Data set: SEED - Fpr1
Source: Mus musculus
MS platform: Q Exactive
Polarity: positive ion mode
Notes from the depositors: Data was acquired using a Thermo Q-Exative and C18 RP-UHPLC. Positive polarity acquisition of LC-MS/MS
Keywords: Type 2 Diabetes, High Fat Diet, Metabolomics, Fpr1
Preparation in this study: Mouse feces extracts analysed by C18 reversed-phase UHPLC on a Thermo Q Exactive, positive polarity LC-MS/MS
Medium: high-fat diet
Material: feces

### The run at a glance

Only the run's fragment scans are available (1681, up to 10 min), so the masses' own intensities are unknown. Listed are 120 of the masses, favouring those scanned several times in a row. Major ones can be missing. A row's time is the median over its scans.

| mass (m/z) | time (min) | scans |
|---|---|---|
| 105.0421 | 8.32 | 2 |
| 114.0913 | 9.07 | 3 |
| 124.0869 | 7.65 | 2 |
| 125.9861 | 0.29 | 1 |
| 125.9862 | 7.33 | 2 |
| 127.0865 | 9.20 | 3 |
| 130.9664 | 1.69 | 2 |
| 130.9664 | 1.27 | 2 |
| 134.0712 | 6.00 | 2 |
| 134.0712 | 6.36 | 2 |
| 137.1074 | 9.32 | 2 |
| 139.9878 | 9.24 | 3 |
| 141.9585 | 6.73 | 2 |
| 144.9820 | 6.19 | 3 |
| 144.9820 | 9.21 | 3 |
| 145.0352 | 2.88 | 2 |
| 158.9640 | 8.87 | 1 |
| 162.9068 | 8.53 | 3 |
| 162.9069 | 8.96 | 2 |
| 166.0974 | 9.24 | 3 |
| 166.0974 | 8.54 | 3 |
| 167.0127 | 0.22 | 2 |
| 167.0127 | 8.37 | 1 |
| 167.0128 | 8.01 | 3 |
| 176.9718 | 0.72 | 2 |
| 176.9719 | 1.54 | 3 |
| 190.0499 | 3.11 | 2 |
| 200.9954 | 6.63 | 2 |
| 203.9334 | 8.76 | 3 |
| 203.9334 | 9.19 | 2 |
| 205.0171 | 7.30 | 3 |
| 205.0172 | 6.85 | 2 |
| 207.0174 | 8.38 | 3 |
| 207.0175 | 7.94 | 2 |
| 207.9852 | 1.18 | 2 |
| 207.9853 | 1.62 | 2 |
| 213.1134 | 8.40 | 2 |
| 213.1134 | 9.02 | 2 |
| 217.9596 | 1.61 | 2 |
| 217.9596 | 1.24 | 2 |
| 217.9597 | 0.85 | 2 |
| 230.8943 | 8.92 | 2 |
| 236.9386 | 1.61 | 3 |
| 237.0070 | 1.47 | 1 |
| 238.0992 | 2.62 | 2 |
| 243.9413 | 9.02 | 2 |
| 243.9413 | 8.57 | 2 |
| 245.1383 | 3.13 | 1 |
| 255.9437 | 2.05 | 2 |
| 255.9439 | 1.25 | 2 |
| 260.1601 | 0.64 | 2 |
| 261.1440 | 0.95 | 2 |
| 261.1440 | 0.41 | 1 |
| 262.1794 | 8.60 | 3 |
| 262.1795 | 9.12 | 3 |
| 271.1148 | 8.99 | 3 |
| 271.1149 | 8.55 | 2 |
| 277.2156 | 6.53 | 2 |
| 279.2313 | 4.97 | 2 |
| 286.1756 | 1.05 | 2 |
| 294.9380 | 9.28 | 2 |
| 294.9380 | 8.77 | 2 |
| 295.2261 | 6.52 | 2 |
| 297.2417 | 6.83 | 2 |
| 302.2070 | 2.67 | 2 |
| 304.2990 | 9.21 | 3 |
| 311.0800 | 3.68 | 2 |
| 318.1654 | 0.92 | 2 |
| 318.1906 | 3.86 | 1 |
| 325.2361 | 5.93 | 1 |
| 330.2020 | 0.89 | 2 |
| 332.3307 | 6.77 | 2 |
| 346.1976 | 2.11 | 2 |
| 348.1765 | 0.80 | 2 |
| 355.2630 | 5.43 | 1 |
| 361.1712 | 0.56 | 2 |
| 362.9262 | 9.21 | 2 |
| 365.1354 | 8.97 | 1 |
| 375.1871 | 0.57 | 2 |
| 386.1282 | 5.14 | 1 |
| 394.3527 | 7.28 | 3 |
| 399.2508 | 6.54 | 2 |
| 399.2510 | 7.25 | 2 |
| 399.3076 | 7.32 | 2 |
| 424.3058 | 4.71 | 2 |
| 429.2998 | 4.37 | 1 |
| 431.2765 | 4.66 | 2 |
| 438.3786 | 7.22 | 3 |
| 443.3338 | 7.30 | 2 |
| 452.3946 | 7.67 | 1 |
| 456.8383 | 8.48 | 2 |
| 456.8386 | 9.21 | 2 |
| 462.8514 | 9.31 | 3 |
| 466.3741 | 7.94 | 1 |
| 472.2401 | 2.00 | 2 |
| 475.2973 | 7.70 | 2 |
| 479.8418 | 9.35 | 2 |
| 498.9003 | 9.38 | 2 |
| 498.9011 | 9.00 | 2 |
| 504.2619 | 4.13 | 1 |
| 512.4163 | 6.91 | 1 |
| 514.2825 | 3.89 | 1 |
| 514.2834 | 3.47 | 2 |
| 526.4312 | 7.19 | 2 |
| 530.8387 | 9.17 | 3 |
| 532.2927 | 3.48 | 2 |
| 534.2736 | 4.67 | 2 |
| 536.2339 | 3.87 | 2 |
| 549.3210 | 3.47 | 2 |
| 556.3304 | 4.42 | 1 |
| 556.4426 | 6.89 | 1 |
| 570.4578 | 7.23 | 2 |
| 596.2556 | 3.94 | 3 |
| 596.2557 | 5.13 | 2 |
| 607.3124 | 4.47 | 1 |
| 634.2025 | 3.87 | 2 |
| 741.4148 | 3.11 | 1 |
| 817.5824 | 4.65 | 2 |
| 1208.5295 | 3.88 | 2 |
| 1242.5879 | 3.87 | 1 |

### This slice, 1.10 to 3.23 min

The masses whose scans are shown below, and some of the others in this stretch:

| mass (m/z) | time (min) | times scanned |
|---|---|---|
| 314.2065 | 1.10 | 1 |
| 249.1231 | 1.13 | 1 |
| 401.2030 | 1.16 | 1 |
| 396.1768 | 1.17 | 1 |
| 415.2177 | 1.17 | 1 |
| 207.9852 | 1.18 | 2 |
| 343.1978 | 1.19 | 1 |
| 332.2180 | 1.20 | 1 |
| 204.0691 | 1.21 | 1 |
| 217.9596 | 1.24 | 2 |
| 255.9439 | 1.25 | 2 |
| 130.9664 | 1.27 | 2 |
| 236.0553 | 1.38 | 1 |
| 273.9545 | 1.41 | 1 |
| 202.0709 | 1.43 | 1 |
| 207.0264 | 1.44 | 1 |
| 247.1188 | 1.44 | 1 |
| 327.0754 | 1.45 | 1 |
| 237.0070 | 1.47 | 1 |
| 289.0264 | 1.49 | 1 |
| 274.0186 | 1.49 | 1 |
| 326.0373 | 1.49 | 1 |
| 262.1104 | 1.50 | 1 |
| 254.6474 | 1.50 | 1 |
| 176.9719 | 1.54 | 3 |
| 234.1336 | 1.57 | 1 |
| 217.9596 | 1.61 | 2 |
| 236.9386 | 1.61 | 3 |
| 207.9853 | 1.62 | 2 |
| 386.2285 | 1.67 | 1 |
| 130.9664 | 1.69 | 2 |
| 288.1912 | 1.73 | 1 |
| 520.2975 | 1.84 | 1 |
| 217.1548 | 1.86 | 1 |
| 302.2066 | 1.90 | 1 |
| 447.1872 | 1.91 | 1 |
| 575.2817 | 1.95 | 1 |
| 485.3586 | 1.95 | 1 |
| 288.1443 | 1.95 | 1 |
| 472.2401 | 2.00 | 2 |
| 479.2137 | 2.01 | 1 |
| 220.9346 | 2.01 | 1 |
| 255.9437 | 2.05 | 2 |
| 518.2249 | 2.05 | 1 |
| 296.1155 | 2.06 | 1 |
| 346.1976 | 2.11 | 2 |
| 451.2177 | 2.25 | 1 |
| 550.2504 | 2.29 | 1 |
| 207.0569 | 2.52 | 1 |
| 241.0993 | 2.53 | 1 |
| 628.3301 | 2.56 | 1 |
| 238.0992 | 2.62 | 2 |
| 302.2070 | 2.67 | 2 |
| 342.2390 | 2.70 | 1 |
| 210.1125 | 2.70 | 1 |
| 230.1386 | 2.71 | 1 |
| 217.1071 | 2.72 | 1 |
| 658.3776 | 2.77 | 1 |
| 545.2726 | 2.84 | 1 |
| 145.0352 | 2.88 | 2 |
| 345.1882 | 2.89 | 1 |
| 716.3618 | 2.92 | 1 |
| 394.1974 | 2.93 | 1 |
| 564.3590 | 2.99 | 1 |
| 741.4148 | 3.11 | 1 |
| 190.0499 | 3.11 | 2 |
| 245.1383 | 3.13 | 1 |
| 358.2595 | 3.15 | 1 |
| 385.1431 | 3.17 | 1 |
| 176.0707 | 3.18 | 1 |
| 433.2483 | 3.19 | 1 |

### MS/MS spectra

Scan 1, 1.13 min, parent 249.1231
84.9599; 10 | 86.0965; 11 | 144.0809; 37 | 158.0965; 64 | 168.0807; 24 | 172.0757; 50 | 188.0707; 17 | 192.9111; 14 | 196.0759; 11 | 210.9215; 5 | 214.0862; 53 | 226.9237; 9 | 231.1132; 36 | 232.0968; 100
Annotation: Ion formula C13H17N2O3+; adduct and structure open. Confidence 1.00.
Peaks:
232.0968 = C13H14NO3+ (NH3 lost)
231.1132 = C13H15N2O2+ (H2O lost)
214.0862 = C13H12NO2+ (H2O + NH3 lost)
196.0759 = C13H10NO+ (2 H2O + NH3 lost)
188.0707 = C11H10NO2+ (C2H7NO lost)
172.0757 = C11H10NO+ (C2H7NO2 lost)
168.0807 = C12H10N+
158.0965 = C11H12N+ (C2H5NO3 lost)
144.0809 = C10H10N+
86.0965 = C5H12N+

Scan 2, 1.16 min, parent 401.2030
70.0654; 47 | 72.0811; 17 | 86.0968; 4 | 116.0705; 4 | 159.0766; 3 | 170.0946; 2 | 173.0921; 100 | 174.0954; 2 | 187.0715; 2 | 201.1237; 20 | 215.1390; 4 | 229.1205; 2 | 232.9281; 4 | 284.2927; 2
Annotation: Ion C17H29N4O7+, likely [M+H]+ of C17H28N4O7; structure open. Confidence 0.98.
Peaks:
215.1390 = C10H19N2O3+
201.1237 = C9H17N2O3+
173.0921 = C7H13N2O3+
72.0811 = C4H10N+
70.0654 = C4H8N+

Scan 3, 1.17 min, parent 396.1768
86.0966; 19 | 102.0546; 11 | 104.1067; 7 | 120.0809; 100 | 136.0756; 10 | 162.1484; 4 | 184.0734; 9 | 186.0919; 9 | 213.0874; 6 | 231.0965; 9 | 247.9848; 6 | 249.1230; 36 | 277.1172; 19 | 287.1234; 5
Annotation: [M+H]+ of C18H25N3O7; a weak lead is Phe-Glu-Thr, CC(O)C(NC(=O)C(CCC(=O)O)NC(=O)C(N)Cc1ccccc1)C(=O)O or something close to it. Confidence 0.52.
Candidates for C18H25N3O7 [M+H]+, with the chance of each:
Phe-Glu-Thr, CC(O)C(NC(=O)C(CCC(=O)O)NC(=O)C(N)Cc1ccccc1)C(=O)O (0.40)
Glu-Phe-Thr, CC(O)C(NC(=O)C(Cc1ccccc1)NC(=O)C(N)CCC(=O)O)C(=O)O (0.20)
other (0.40)
Peaks:
287.1234 = C12H19N2O6+
249.1230 = C13H17N2O3+
213.0874 = C9H13N2O4+
186.0919 = C12H12NO+
162.1484 = C8H20NO2+
136.0756 = C8H10NO+
120.0809 = C8H10N+
104.1067 = C5H14NO+
102.0546 = C4H8NO2+
86.0966 = C5H12N+

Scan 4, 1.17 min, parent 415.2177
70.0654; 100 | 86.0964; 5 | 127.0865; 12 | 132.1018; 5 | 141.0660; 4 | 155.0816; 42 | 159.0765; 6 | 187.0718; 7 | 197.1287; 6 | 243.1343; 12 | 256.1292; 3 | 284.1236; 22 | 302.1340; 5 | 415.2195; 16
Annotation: Ion C18H31N4O7+, likely [M+H]+ of C18H30N4O7; structure open. Confidence 0.98. Class: Polypeptides.
Candidates for C18H30N4O7 [M+H]+, with the chance of each:
CCC(C)C(NC(=O)C(CCC(=O)O)NC(=O)CNC(=O)C1CCCN1)C(=O)O (in silico) (0.10)
CC(C)CC(NC(=O)C(CCC(=O)O)NC(=O)CNC(=O)C1CCCN1)C(=O)O (in silico) (0.09)
other (0.81)
Peaks:
415.2195 = C18H31N4O7+ (precursor)
302.1340 = C12H20N3O6+
284.1236 = C12H18N3O5+
243.1343 = C11H19N2O4+
197.1287 = C10H17N2O2+
187.0718 = C7H11N2O4+
159.0765 = C6H11N2O3+
155.0816 = C7H11N2O2+
132.1018 = C6H14NO2+
127.0865 = C6H11N2O+
86.0964 = C5H12N+
70.0654 = C4H8N+

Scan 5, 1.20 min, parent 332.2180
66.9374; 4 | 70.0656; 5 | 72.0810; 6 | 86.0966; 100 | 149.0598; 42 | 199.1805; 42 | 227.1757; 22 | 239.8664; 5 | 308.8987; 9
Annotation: Ion C15H30N3O5+, likely [M+H]+ of C15H29N3O5; structure open. Confidence 0.96.
Peaks:
227.1757 = C12H23N2O2+
199.1805 = C11H23N2O+
149.0598 = C9H9O2+
86.0966 = C5H12N+
72.0810 = C4H10N+
70.0656 = C4H8N+

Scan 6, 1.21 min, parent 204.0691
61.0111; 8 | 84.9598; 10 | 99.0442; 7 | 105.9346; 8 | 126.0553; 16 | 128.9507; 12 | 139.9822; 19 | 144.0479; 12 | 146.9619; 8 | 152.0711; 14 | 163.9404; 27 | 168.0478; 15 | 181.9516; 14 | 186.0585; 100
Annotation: Tentative composition C8H14NO3S+. The call may need more than this one scan. Confidence 0.80.
Peaks:
186.0585 = C8H12NO2S+ (H2O lost)
168.0478 = C8H10NOS+ (2 H2O lost)
152.0711 = C8H10NO2+
144.0479 = C6H10NOS+ (C2H4O2 lost)
126.0553 = C6H8NO2+ (C2H6OS lost)
99.0442 = C5H7O2+
61.0111 = C2H5S+

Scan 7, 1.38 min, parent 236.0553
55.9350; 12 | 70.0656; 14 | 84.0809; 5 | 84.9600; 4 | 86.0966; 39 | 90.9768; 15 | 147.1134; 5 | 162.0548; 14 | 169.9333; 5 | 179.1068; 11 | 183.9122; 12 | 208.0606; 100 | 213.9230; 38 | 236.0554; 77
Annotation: Tentative composition C11H10NO5+. The call may need more than this one scan.

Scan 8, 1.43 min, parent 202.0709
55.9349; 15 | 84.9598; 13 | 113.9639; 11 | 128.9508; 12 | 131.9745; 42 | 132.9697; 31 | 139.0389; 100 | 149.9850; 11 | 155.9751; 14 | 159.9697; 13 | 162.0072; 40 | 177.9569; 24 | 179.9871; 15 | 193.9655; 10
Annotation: Ion formula C8H12NO5+; adduct and structure open. Some main peaks are unassigned, so the spectrum may be mixed.

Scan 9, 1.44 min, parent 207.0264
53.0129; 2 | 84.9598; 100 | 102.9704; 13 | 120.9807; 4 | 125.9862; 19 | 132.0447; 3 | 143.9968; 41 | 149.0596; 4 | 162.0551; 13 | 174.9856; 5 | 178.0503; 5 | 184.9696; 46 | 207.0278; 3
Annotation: Tentative composition C8H8NaO5+. Another ion of the same compound would help confirm this. Some main peaks are unassigned, so the spectrum may be mixed.

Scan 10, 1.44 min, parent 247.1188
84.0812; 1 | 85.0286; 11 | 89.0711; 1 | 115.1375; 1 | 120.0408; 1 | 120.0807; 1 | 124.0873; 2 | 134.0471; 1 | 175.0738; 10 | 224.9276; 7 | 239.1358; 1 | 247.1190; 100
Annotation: Low-mass fragments fit 124.0873 C6H10N3+, 120.0807 C8H10N+, 89.0711 C3H9N2O+, 85.0286 C4H5O2+, 84.0812 C5H10N+. Formula: undetermined. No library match.

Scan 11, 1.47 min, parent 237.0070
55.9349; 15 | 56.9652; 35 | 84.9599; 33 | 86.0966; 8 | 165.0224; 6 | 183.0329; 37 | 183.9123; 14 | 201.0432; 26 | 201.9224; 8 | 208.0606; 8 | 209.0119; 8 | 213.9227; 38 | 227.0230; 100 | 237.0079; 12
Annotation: Reads as inorganic or metal-containing ion. Confidence 0.80.

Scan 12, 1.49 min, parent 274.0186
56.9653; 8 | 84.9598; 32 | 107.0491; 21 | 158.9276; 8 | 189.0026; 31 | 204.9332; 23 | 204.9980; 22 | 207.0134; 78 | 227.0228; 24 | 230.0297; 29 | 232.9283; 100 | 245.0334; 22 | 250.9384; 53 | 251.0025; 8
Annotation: Losses from the precursor: CO2 to 230.0297. Formula: undetermined. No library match.

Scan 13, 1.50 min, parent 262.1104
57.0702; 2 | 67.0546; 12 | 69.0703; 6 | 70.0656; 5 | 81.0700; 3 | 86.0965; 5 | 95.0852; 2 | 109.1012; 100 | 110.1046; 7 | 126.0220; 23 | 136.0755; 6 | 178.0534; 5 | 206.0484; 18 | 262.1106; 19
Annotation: Ion formula C11H20NO4S+; adduct and structure open. Confidence 0.99.
Peaks:
262.1106 = C11H20NO4S+ (precursor)
206.0484 = C7H12NO4S+ (C4H8 lost)
178.0534 = C6H12NO3S+ (C5H8O lost)
136.0755 = C8H10NO+
126.0220 = C2H8NO3S+
109.1012 = C8H13+
86.0965 = C5H12N+
70.0656 = C4H8N+
69.0703 = C5H9+
67.0546 = C5H7+

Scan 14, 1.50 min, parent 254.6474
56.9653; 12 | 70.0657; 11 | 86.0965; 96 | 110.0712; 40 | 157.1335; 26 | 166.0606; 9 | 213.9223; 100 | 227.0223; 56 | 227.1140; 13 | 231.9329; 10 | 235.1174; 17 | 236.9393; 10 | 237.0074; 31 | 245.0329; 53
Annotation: Formula: undetermined. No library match.

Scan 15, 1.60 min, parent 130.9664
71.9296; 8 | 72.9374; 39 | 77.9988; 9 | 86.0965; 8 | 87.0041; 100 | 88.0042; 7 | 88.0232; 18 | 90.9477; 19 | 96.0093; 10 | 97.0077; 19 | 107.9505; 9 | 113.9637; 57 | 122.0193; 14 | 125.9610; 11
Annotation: Probably not a sample metabolite as such: iron adduct ion, FeC2H5NO2+. Confidence 0.97.

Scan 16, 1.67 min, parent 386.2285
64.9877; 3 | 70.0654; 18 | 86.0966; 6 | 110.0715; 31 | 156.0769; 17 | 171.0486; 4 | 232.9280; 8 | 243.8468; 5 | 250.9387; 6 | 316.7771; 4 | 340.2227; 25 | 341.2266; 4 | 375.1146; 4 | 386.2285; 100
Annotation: Tentative composition C18H32N3O6+. Confidence 0.60.
Peaks:
386.2285 = C18H32N3O6+ (precursor)
340.2227 = C17H30N3O4+ (CH2O2 lost)
156.0769 = C6H10N3O2+
110.0715 = C5H8N3+
86.0966 = C5H12N+
70.0654 = C4H8N+

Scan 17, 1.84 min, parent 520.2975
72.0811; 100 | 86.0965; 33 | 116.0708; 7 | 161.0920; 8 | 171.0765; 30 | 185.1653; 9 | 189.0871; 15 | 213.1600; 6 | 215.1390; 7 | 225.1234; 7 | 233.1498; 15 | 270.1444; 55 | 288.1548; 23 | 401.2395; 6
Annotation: [M+H]+ of C22H41N5O9; a weak lead is Seryl-Threonyl-Valyl-Leucyl-Threonine, CC(C)CC(NC(=O)C(NC(=O)C(NC(=O)C(N)CO)C(C)O)C(C)C)C(=O)NC(C(=O)O)C(C)O or something close to it. Confidence 0.52.
Peaks:
401.2395 = C18H33N4O6+
288.1548 = C12H22N3O5+
270.1444 = C12H20N3O4+
233.1498 = C10H21N2O4+
225.1234 = C11H17N2O3+
215.1390 = C10H19N2O3+
213.1600 = C11H21N2O2+
189.0871 = C7H13N2O4+
185.1653 = C10H21N2O+
171.0765 = C7H11N2O3+
161.0920 = C6H13N2O3+
116.0708 = C5H10NO2+
86.0965 = C5H12N+
72.0811 = C4H10N+

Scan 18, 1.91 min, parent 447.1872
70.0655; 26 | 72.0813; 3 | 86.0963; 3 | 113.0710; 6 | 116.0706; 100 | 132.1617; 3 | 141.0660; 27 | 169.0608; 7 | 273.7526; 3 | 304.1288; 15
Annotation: Tentative composition C21H27N4O7+. Confidence 0.82.
Peaks:
304.1288 = C15H18N3O4+
169.0608 = C7H9N2O3+
141.0660 = C6H9N2O2+
116.0706 = C5H10NO2+
113.0710 = C5H9N2O+
70.0655 = C4H8N+

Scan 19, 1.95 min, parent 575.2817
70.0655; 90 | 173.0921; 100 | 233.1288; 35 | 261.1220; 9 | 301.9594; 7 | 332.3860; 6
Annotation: Low-mass fragments fit 173.0921 C7H13N2O3+, 70.0655 C4H8N+. Possible markers: 70.0655 (proline immonium). Formula: undetermined. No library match.

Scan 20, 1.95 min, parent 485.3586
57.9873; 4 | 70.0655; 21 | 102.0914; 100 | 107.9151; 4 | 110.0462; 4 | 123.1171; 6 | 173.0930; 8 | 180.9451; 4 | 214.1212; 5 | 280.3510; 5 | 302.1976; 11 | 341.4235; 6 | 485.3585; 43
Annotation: Ion C26H49N2O6+, likely [M+H]+ of C26H48N2O6; structure open. Confidence 0.89.
Candidates for C26H48N2O6 [M+H]+, with the chance of each:
CC1(C)CC(OC(=O)CCC(=O)OC2CC(C)(C)N(CCO)C(C)(C)C2)CC(C)(C)N1CCO (0.45)
CC1(C)CC(C(CC(=O)O)(C(=O)O)C2CC(C)(C)N(CCO)C(C)(C)C2)CC(C)(C)N1CCO (0.09)
CCON1C(C)(C)CC(OC(=O)CCC(=O)OC2CC(C)(C)N(OCC)C(C)(C)C2)CC1(C)C (0.09)
CON1C(C)(C)CC(OC(=O)CCCCC(=O)OC2CC(C)(C)N(OC)C(C)(C)C2)CC1(C)C (0.06)
CC(O)N1C(C)(C)CC(OC(=O)CCC(=O)OC2CC(C)(C)N(C(C)O)C(C)(C)C2)CC1(C)C (0.04)
other (0.27)
Peaks:
485.3585 = C26H49N2O6+ (precursor)
173.0930 = C7H13N2O3+
123.1171 = C9H15+
102.0914 = C5H12NO+
70.0655 = C4H8N+

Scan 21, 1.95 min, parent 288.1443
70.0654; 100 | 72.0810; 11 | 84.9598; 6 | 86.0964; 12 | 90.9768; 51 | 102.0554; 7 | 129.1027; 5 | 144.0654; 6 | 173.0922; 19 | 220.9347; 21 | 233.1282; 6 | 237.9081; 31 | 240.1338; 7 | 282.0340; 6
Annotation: Low-mass fragments fit 144.0654 C6H10NO3+, 129.1027 C6H13N2O+, 102.0554 C4H8NO2+, 86.0964 C5H12N+, 72.0810 C4H10N+, 70.0654 C4H8N+. Possible markers: 70.0654 (proline immonium). Formula: undetermined. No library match.

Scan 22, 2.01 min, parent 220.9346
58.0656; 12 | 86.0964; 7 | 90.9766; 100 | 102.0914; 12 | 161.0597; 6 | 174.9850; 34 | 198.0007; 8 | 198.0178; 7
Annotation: Formula: undetermined. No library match.

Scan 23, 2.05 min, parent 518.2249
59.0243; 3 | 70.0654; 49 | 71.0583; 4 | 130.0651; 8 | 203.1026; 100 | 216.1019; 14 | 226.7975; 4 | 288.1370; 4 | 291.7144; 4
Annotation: Tentative composition C24H32N5O8+. Confidence 0.66.
Candidates for C24H31N5O8 [M+H]+, with the chance of each:
NC(CCC(=O)O)C(=O)NC(Cc1c[nH]c2ccccc12)C(=O)N1CCCC1C(=O)NC(CO)C(=O)O (in silico) (0.11)
NC(CCC(=O)NC(Cc1c[nH]c2ccccc12)C(=O)N1CCCC1C(=O)NC(CO)C(=O)O)C(=O)O (in silico) (0.03)
other (0.86)
Peaks:
216.1019 = C13H14NO2+
203.1026 = C8H15N2O4+
130.0651 = C9H8N+
70.0654 = C4H8N+

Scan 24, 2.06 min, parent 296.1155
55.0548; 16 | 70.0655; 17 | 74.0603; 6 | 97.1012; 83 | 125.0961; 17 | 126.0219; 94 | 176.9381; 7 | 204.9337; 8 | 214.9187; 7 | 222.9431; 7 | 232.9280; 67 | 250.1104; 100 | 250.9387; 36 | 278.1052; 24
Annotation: Ion C11H22NO6S+, likely [M+H]+ of C11H21NO6S; structure open. Confidence 0.78.
Candidates for C11H21NO6S [M+H]+, with the chance of each:
CC(CCCC(C)C(=O)NCCS(=O)(=O)O)C(=O)O (in silico) (0.13)
other (0.87)
Peaks:
278.1052 = C11H20NO5S+ (H2O lost)
250.1104 = C10H20NO4S+ (CH2O2 lost)
126.0219 = C2H8NO3S+
125.0961 = C8H13O+
97.1012 = C7H13+
74.0603 = C3H8NO+
70.0655 = C4H8N+
55.0548 = C4H7+

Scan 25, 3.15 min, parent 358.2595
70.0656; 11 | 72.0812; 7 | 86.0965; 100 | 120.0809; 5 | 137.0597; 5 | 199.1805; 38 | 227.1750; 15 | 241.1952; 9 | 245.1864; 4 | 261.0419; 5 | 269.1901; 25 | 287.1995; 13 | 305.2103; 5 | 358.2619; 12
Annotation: Low-mass fragments fit 120.0809 C8H10N+, 86.0965 C5H12N+, 72.0812 C4H10N+, 70.0656 C4H8N+. Possible markers: 86.0965 (leucine or isoleucine immonium). Formula: undetermined. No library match.

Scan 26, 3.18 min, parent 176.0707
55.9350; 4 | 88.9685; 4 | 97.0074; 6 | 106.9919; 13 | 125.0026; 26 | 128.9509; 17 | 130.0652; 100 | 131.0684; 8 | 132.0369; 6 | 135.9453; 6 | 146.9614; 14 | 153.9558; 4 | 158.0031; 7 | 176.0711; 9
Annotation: [M+H]+ of C10H9NO2, probably Indole-3-acetic acid, O=C(O)Cc1c[nH]c2ccccc12. Confidence 0.79.
Candidates for C10H9NO2 [M+H]+, with the chance of each:
Indole-3-acetic acid, O=C(O)Cc1c[nH]c2ccccc12 (0.79)
other (0.21)
Peaks:
176.0711 = C10H10NO2+ (precursor)
130.0652 = C9H8N+ indolylmethyl (quinolinium)

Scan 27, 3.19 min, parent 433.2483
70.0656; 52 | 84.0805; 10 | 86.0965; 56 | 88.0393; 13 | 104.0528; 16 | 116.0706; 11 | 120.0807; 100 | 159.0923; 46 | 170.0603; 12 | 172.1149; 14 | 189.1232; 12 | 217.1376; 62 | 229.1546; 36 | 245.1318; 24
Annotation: Low-mass fragments fit 159.0923 C10H11N2+, 120.0807 C8H10N+, 116.0706 C5H10NO2+, 88.0393 C3H6NO2+, 86.0965 C5H12N+, 84.0805 C5H10N+, 70.0656 C4H8N+. Possible markers: 159.0923 (tryptophan immonium), 120.0807 (phenylalanine immonium), 86.0965 (leucine or isoleucine immonium). Formula candidates: C19H37N4O5S+, score 0.09. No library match.

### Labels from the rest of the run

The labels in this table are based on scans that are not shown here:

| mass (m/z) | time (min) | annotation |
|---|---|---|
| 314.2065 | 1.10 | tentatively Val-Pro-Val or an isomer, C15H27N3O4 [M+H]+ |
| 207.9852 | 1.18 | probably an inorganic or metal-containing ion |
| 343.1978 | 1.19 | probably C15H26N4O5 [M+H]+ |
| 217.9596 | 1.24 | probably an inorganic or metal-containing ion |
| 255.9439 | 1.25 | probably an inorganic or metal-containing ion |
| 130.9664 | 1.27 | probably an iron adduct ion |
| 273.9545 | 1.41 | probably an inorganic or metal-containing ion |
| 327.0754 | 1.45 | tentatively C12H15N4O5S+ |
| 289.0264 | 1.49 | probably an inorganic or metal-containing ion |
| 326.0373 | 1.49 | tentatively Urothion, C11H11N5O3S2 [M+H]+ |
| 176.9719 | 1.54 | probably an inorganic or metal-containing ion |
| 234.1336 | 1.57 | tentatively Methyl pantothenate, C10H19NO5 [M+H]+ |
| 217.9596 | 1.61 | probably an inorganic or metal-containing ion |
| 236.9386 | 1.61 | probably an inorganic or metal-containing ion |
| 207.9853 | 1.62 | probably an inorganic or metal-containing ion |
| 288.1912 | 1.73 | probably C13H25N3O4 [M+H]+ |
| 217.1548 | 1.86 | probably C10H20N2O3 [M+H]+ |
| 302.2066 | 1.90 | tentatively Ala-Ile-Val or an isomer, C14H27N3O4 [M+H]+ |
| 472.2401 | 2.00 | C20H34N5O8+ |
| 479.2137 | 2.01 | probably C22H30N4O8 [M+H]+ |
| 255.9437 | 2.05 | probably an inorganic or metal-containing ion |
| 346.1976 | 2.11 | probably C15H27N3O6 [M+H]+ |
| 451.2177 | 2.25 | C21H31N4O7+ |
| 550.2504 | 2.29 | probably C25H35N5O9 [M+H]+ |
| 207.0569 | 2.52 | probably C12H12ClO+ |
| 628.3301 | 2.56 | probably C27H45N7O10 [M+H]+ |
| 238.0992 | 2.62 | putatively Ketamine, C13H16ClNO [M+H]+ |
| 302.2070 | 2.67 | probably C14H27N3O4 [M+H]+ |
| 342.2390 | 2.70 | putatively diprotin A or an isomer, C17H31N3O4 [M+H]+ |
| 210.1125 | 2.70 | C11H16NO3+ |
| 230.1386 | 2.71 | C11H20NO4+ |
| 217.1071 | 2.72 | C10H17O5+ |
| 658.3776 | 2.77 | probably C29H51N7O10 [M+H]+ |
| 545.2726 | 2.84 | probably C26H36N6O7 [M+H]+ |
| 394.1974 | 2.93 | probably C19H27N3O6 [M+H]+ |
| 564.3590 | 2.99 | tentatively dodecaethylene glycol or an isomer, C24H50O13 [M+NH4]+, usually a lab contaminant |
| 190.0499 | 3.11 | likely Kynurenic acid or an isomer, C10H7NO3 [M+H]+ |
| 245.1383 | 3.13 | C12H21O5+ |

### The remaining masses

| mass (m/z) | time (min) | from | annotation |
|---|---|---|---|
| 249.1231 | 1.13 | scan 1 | C13H17N2O3+ |
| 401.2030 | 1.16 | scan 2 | probably C17H28N4O7 [M+H]+ |
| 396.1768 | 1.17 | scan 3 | tentatively Phe-Glu-Thr or an isomer, C18H25N3O7 [M+H]+ |
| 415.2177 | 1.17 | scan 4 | probably C18H30N4O7 [M+H]+ |
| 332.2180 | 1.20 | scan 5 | probably C15H29N3O5 [M+H]+ |
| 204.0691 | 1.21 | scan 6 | tentatively C8H14NO3S+ |
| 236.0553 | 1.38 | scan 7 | tentatively C11H10NO5+ |
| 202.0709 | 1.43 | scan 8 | probably C8H12NO5+ (the spectrum may be mixed) |
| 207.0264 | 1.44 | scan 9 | tentatively C8H8NaO5+ (the spectrum may be mixed) |
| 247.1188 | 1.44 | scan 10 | unknown |
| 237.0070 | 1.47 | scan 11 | probably an inorganic or metal-containing ion |
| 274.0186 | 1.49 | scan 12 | unknown |
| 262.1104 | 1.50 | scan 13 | C11H20NO4S+ |
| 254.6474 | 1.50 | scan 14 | unknown |
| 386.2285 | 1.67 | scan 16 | tentatively C18H32N3O6+ |
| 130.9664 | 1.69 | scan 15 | probably an iron adduct ion |
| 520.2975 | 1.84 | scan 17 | tentatively Seryl-Threonyl-Valyl-Leucyl-Threonine or an isomer, C22H41N5O9 [M+H]+ |
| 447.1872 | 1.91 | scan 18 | tentatively C21H27N4O7+ |
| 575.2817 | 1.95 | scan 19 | unknown |
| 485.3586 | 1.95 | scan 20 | probably C26H48N2O6 [M+H]+ |
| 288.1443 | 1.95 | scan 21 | unknown |
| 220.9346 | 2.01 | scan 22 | unknown |
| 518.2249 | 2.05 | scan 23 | tentatively C24H32N5O8+ |
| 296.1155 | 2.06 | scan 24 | probably C11H21NO6S [M+H]+ |
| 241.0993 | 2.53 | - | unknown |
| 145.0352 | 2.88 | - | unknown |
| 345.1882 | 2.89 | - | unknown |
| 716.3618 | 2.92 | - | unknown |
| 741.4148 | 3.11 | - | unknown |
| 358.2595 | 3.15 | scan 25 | unknown |
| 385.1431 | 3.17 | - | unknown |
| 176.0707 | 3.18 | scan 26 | likely Indole-3-acetic acid, C10H9NO2 [M+H]+ |
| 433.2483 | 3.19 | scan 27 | unknown |